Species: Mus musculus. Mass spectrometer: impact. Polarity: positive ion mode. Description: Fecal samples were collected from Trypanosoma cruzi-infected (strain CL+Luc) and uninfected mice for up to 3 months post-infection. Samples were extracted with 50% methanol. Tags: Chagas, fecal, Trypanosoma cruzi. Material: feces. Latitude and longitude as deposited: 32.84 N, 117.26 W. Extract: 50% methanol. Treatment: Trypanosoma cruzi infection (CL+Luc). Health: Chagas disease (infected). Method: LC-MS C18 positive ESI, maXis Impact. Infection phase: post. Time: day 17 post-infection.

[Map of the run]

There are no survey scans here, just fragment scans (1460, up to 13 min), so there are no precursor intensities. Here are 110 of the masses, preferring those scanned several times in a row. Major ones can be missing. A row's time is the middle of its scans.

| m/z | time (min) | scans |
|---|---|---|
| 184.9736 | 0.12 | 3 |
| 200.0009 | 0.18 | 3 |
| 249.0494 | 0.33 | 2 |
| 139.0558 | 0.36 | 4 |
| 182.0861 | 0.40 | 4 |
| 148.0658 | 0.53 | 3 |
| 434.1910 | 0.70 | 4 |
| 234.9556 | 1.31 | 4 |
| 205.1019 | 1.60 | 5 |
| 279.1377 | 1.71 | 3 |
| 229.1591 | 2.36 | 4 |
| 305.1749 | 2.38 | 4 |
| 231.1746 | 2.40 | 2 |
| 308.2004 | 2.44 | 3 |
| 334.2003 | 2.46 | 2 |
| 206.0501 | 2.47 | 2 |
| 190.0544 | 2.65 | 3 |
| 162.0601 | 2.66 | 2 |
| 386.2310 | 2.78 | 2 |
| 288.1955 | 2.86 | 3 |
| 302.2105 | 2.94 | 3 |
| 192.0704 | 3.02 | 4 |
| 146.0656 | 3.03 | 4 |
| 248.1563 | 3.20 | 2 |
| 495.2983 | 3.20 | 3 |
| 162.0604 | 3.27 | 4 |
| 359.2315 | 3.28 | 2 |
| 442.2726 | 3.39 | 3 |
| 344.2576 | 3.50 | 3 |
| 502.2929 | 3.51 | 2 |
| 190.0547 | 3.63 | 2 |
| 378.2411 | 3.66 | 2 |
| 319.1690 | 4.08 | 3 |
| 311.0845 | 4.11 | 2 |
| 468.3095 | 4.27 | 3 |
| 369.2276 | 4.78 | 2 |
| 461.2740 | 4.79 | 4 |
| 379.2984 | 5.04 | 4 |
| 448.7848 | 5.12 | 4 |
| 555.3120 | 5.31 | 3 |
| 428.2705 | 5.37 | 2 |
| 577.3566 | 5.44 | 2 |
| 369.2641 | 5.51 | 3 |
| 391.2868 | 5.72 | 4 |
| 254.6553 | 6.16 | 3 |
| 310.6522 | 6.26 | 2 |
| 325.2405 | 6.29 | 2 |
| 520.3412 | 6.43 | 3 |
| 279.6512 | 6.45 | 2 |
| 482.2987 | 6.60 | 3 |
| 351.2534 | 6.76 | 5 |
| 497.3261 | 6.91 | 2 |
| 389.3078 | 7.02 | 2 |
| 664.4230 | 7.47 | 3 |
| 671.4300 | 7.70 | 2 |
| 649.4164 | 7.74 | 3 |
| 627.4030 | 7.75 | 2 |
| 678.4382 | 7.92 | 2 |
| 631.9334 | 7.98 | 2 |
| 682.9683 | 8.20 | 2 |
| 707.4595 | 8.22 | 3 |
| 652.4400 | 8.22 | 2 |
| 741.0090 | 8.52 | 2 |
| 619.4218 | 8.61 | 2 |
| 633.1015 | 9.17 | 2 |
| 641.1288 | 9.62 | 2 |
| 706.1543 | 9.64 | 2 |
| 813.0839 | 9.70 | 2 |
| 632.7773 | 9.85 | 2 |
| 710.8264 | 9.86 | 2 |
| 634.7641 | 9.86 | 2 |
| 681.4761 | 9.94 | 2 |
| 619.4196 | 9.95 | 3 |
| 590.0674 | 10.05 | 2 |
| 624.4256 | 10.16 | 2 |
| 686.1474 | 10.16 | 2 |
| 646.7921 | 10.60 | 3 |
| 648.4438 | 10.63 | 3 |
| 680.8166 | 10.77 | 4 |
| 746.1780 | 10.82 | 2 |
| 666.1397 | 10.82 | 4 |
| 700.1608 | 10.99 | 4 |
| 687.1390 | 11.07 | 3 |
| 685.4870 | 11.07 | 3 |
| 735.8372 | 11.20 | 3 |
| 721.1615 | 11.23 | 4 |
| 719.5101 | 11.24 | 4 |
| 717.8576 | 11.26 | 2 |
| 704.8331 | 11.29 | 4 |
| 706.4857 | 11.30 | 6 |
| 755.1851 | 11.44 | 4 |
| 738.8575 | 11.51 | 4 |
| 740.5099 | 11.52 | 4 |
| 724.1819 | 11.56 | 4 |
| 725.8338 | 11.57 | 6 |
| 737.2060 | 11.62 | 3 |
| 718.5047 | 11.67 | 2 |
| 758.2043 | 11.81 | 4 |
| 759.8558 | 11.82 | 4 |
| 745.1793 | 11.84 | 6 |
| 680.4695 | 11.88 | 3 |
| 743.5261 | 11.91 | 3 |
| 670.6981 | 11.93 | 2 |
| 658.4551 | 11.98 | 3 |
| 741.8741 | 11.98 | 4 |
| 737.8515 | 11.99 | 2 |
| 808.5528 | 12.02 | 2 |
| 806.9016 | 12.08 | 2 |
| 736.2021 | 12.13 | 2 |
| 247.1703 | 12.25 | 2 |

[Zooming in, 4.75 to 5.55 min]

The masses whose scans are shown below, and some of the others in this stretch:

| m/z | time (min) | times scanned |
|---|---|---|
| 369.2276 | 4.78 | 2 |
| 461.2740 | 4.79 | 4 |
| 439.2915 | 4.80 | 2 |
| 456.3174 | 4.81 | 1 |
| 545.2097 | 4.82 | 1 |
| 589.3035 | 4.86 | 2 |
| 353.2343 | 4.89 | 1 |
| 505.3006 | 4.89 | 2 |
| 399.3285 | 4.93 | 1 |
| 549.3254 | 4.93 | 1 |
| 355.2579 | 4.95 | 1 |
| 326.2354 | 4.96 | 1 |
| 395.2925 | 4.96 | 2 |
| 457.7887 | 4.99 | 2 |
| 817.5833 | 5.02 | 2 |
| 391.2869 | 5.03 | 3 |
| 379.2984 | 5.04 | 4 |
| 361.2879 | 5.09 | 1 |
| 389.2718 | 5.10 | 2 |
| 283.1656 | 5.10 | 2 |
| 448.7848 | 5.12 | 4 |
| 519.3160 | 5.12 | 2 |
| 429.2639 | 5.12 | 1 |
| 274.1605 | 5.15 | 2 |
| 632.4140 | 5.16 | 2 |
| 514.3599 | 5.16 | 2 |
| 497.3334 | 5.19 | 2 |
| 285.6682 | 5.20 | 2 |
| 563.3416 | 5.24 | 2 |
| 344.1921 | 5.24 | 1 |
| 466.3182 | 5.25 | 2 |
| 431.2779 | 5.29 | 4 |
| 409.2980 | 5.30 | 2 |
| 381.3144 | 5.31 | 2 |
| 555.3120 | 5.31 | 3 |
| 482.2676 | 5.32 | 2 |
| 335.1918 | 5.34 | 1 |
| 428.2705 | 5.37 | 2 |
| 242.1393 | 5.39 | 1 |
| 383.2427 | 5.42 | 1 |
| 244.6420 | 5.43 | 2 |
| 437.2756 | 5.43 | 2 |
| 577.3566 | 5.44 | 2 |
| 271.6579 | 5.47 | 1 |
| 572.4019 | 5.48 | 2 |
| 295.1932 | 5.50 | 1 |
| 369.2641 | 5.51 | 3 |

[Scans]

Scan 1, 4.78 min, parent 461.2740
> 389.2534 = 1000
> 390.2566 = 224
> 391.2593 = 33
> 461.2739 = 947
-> C21H42NaO9+; most likely C21H42O9 as [M+Na]+. No structure assigned.
Possible structures for C21H42O9 [M+Na]+ (probability): CC(O)COC(C)COC(C)COC(C)COC(C)COC(C)COCCC(=O)O, p=24% | CC(O)COC(C)COC(C)COC(C)COC(C)COC(C)COC(C)C(=O)O (in silico), p=11% | not listed, p=65%

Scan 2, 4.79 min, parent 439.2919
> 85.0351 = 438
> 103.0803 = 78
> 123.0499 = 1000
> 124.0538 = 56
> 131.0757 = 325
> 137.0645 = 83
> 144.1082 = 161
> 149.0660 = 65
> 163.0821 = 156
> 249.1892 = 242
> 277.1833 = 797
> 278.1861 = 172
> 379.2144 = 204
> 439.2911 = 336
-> Elutes with scan 1, and the two masses fit one molecule, C21H42O9, as [M+Na]+ there and [M+H]+ here. So this ion is probably C21H43O9+.

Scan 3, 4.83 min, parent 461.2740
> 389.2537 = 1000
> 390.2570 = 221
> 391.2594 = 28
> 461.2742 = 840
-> C21H42NaO9+; most likely C21H42O9 as [M+Na]+. No structure assigned.
Possible structures for C21H42O9 [M+Na]+ (probability): CC(O)COC(C)COC(C)COC(C)COC(C)COC(C)COCCC(=O)O, p=24% | CC(O)COC(C)COC(C)COC(C)COC(C)COC(C)COC(C)C(=O)O (in silico), p=11% | not listed, p=65%

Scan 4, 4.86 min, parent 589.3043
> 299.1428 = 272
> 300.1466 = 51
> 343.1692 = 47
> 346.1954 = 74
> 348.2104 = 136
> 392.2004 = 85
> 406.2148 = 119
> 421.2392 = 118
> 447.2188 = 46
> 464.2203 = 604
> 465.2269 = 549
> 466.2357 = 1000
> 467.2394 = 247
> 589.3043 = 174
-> C33H41N4O6+; most likely C33H40N4O6 as [M+H]+. No structure assigned. Class: Tetrapyrroles and derivatives.
Peak assignments: m/z 346.1954 C22H24N3O+ | m/z 348.2104 C22H26N3O+ | m/z 406.2148 C24H28N3O3+ loss of C9H13NO3 | m/z 447.2188 C28H31O5+ loss of C5H10N4O | m/z 464.2203 C26H30N3O5+ loss of C7H11NO | m/z 465.2269 C28H33O6+ loss of C5H8N4 | m/z 466.2357 C26H32N3O5+ loss of C7H9NO | m/z 589.3043 C33H41N4O6+ precursor
Possible structures for C33H40N4O6 [M+H]+ (probability): CC=C1C(=CC2=NC(=Cc3[nH]c(CC4NC(=O)C(CC)=C4C)c(C)c3CCC(=O)O)C(CCC(=O)O)=C2C)NC(=O)C1C (in silico), p=13% | not listed, p=87%

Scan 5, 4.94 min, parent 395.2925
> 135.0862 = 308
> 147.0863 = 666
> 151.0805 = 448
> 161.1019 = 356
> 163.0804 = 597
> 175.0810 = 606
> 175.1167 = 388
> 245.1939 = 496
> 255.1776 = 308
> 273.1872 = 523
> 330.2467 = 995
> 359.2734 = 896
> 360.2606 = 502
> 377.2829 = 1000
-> Best ion formula, uncertain: C22H39N2O4+. This scan alone may not settle the call. Much of the strong signal is not assigned to this ion.

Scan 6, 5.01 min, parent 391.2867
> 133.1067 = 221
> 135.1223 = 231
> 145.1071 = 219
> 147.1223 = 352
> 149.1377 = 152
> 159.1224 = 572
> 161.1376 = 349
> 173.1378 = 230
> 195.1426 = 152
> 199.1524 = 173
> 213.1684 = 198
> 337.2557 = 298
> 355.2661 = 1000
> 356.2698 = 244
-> Composition C24H39O4+; not identified further. This scan alone may not settle the call. Much of the strong signal is not assigned to this ion.

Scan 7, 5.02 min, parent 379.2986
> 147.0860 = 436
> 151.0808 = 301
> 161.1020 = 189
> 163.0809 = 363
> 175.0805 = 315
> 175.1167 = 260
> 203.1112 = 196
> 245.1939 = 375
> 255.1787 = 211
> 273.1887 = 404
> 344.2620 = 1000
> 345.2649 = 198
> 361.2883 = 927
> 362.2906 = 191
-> Best ion formula, uncertain: C22H39N2O3+. This scan alone may not settle the call. Much of the strong signal is not assigned to this ion.

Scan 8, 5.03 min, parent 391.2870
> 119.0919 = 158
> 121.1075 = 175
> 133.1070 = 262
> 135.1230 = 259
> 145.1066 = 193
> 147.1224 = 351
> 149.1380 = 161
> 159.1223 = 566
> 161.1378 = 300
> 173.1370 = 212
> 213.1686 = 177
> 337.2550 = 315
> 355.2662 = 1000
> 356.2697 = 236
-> Best ion formula, uncertain: C24H39O4+. This scan alone may not settle the call. Much of the strong signal is not assigned to this ion.

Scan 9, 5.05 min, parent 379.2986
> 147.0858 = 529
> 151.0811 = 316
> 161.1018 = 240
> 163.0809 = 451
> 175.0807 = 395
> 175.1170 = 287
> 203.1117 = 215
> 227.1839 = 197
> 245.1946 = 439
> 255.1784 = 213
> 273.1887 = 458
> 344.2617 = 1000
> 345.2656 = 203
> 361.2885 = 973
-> Best ion formula, uncertain: C22H39N2O3+. This scan alone may not settle the call. Much of the strong signal is not assigned to this ion.

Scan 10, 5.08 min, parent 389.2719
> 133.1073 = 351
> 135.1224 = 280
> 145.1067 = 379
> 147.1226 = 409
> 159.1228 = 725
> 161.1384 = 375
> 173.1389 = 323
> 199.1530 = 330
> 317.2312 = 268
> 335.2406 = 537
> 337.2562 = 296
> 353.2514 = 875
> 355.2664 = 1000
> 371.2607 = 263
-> Composition C24H37O4+; not identified further. Much of the strong signal is not assigned to this ion.

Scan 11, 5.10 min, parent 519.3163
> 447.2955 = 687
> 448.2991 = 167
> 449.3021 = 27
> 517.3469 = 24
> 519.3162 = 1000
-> C24H48NaO10+; most likely C24H48O10 as [M+Na]+. No structure assigned. Class: Carboxylic acids and derivatives.
Possible structures for C24H48O10 [M+Na]+ (probability): CC(O)COC(C)COC(C)COC(C)COC(C)COC(C)COC(C)COCCC(=O)O, p=22% | CC(O)COC(C)COC(C)COC(C)COC(C)COC(C)COC(C)COC(C)C(=O)O (in silico), p=4% | CCCCCCCOCCOCCOCCOCCOCCOCCOCCOCCC(=O)O, p=3% | CC(CO)OCC(C)OCC(C)OCC(C)OCC(C)OCC(C)OCC(C)OCCC(=O)O (in silico), p=3% | not listed, p=68%

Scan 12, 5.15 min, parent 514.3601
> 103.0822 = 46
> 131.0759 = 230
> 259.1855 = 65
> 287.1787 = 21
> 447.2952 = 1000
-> Comes out with scan 11, and together they fit one molecule, C24H48O10, as [M+Na]+ there and [M+NH4]+ here. That would make the ion C24H52NO10+.
Peak assignments: m/z 447.2952 C23H43O8+
Possible structures for C24H48O10 [M+NH4]+ (probability): CC(O)COC(C)COC(C)COC(C)COC(C)COC(C)COC(C)COC(C)C(=O)O (in silico), p=12% | not listed, p=88%

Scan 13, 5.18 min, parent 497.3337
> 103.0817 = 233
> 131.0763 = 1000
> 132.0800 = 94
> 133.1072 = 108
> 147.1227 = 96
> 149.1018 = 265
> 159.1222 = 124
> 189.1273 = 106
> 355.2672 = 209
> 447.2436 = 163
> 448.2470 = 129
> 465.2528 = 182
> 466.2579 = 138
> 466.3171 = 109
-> Comes out with scan 11, and together they fit one molecule, C24H48O10, as [M+Na]+ there and [M+H]+ here. So this ion is probably C24H49O10+.

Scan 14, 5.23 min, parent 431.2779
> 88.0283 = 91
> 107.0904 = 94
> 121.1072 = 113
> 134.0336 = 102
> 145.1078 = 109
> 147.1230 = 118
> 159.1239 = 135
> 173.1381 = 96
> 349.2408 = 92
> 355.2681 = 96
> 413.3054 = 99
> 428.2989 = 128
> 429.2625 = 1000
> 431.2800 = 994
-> Composition C24H40NaO5+; not identified further. This scan alone may not settle the call.

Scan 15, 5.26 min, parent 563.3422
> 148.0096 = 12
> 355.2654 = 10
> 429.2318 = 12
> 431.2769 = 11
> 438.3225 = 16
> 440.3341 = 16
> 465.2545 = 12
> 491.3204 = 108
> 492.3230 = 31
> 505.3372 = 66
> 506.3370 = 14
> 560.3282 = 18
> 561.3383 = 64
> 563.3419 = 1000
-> Best ion formula, uncertain: C27H51N2O8S+. This scan alone may not settle the call.
Peak assignments: m/z 438.3225 C25H44NO5+ loss of C2H7NO3S | m/z 465.2545 C22H41O8S+ loss of C5H10N2 | m/z 491.3204 C24H47N2O6S+ loss of C3H4O2 | m/z 505.3372 C25H49N2O6S+ loss of C2H2O2
Possible structures for C27H50N2O8S [M+H]+ (probability): C[N+](C)(C)CC(CC(=O)[O-])OC(=O)CCCCCCCC=CCCCCCCCC(=O)NCCS(=O)(=O)O (in silico), p=10% | not listed, p=90%

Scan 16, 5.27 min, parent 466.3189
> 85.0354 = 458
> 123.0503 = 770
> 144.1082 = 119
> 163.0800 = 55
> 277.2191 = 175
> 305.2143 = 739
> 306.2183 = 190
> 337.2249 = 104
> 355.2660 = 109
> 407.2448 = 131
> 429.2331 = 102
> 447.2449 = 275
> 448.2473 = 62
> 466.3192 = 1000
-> C26H44NO6+; most likely C26H43NO6 as [M+H]+. No structure assigned.

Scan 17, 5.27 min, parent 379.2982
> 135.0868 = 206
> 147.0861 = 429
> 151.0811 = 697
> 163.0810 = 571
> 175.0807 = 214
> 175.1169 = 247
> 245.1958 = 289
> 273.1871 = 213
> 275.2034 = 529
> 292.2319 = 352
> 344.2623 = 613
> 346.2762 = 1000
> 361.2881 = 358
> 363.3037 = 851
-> Best ion formula, uncertain: C22H39N2O3+. This scan alone may not settle the call. Much of the strong signal is not assigned to this ion.

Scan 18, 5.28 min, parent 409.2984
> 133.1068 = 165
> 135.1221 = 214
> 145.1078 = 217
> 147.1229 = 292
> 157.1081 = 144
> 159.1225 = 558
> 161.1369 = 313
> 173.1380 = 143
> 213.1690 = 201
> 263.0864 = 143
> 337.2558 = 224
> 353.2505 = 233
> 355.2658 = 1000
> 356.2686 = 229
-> [M+H]+ of C24H40O5; a weak lead is Muricholic acid, CC(CCC(=O)O)C1CCC2C3C(O)C(O)C4CC(O)CCC4(C)C3CCC12C or something close to it. Much of the strong signal is not assigned to this ion.

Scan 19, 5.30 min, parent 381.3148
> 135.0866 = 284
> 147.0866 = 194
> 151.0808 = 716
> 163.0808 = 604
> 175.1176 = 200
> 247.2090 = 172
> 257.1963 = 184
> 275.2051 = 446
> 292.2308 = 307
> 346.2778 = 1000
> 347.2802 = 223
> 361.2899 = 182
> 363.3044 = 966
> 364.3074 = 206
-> Best ion formula, uncertain: C22H41N2O3+. This scan alone may not settle the call. Much of the strong signal is not assigned to this ion.

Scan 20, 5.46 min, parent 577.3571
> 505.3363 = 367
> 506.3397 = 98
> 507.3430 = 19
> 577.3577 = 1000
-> C27H54NaO11+; most likely C27H54O11 as [M+Na]+. No structure assigned. This ion alone may not settle the call.

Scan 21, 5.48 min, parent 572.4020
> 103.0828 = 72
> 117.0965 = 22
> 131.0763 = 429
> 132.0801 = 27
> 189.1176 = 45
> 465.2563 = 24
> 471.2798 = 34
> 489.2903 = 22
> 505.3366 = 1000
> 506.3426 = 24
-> Comes out with scan 20, and together they fit one molecule, C27H54O11, as [M+Na]+ there and [M+NH4]+ here. That would make the ion C27H58NO11+.
Peak assignments: m/z 505.3366 C26H49O9+
Possible structures for C27H54O11 [M+NH4]+ (probability): CC(O)COC(C)COC(C)COC(C)COC(C)COC(C)COC(C)COC(C)COC(C)C(=O)O (in silico), p=19% | CC(O)COC(C)COC(C)COC(C)C(=O)OC(C)COC(C)COC(C)COC(C)COC(C)CO, p=6% | CC(O)COC(C)COC(C)COC(C)COC(C)COC(C)COC(C)COC(C)COCCC(=O)O, p=3% | not listed, p=72%

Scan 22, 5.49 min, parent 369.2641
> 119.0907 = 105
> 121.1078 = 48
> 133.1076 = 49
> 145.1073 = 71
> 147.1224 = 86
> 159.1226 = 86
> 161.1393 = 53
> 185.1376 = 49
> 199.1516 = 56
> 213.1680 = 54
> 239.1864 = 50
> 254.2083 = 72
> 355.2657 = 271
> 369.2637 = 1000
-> Best ion formula, uncertain: C21H37O5+. This ion alone may not settle the call.

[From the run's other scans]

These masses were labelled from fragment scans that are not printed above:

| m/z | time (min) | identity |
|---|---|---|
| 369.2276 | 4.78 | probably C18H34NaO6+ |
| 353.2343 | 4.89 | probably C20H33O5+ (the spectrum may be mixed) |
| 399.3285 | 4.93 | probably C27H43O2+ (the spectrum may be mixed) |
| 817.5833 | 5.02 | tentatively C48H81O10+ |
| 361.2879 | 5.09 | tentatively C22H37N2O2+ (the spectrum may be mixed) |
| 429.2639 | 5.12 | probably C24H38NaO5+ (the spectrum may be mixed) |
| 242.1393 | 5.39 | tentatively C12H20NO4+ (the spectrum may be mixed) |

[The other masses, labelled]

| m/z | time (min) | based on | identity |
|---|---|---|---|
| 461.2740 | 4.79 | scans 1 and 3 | probably C21H42O9 [M+Na]+ |
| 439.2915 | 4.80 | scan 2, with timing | probably [M+H]+ of the molecule that gives 461.2740 (C21H42O9) |
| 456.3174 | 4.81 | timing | probably [M+NH4]+ of the molecule that gives 461.2740 (C21H42O9) |
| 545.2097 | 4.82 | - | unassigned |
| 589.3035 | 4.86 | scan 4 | probably C33H40N4O6 [M+H]+ |
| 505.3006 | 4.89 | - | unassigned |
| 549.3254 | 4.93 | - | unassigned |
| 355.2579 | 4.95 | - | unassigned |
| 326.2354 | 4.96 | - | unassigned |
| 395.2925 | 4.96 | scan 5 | tentatively C22H39N2O4+ (the spectrum may be mixed) |
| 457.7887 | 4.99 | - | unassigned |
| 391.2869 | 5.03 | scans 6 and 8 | probably C24H39O4+ (the spectrum may be mixed) |
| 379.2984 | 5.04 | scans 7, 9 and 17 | tentatively C22H39N2O3+ (the spectrum may be mixed) |
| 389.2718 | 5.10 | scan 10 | probably C24H37O4+ (the spectrum may be mixed) |
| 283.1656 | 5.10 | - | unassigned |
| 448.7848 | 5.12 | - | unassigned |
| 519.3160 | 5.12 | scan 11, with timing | probably [M+Na]+ of the molecule that gives 514.3599 (C24H48O10) |
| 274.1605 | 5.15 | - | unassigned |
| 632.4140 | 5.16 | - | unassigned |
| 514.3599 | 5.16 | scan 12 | probably C24H48O10 [M+NH4]+ |
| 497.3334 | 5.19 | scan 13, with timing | probably [M+H]+ of the molecule that gives 514.3599 (C24H48O10) |
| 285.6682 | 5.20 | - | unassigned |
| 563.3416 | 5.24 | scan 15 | tentatively C27H51N2O8S+ |
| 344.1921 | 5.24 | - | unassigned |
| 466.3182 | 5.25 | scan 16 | probably C26H43NO6 [M+H]+ |
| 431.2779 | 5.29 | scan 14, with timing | probably [M+Na]+ of the molecule that gives 409.2980 (tentatively Muricholic acid or an isomer) |
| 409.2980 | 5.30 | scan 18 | tentatively Muricholic acid or an isomer, C24H40O5 [M+H]+ (the spectrum may be mixed) |
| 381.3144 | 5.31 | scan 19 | tentatively C22H41N2O3+ (the spectrum may be mixed) |
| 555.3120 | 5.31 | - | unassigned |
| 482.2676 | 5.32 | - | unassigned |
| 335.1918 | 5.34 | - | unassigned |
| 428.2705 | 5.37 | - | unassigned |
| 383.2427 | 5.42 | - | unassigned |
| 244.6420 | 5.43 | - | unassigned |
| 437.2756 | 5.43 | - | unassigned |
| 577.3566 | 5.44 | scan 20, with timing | probably [M+Na]+ of the molecule that gives 572.4019 (C27H54O11) |
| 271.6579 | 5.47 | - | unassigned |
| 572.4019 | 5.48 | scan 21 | probably C27H54O11 [M+NH4]+ |
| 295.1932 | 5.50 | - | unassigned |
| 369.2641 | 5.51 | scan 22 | tentatively C21H37O5+ |

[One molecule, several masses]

- At 4.79 min, 3 masses probably come from one molecule, C21H42O9: 461.2740 [M+Na]+, 439.2915 [M+H]+ and 456.3174 [M+NH4]+.
- At 5.16 min, 3 masses probably come from one molecule, C24H48O10: 514.3599 [M+NH4]+, 497.3334 [M+H]+ and 519.3160 [M+Na]+.
- At 5.30 min, 2 masses probably come from one molecule, tentatively Muricholic acid or an isomer (C24H40O5): 409.2980 [M+H]+ and 431.2779 [M+Na]+.
- At 5.48 min, 2 masses probably come from one molecule, C27H54O11: 572.4019 [M+NH4]+ and 577.3566 [M+Na]+.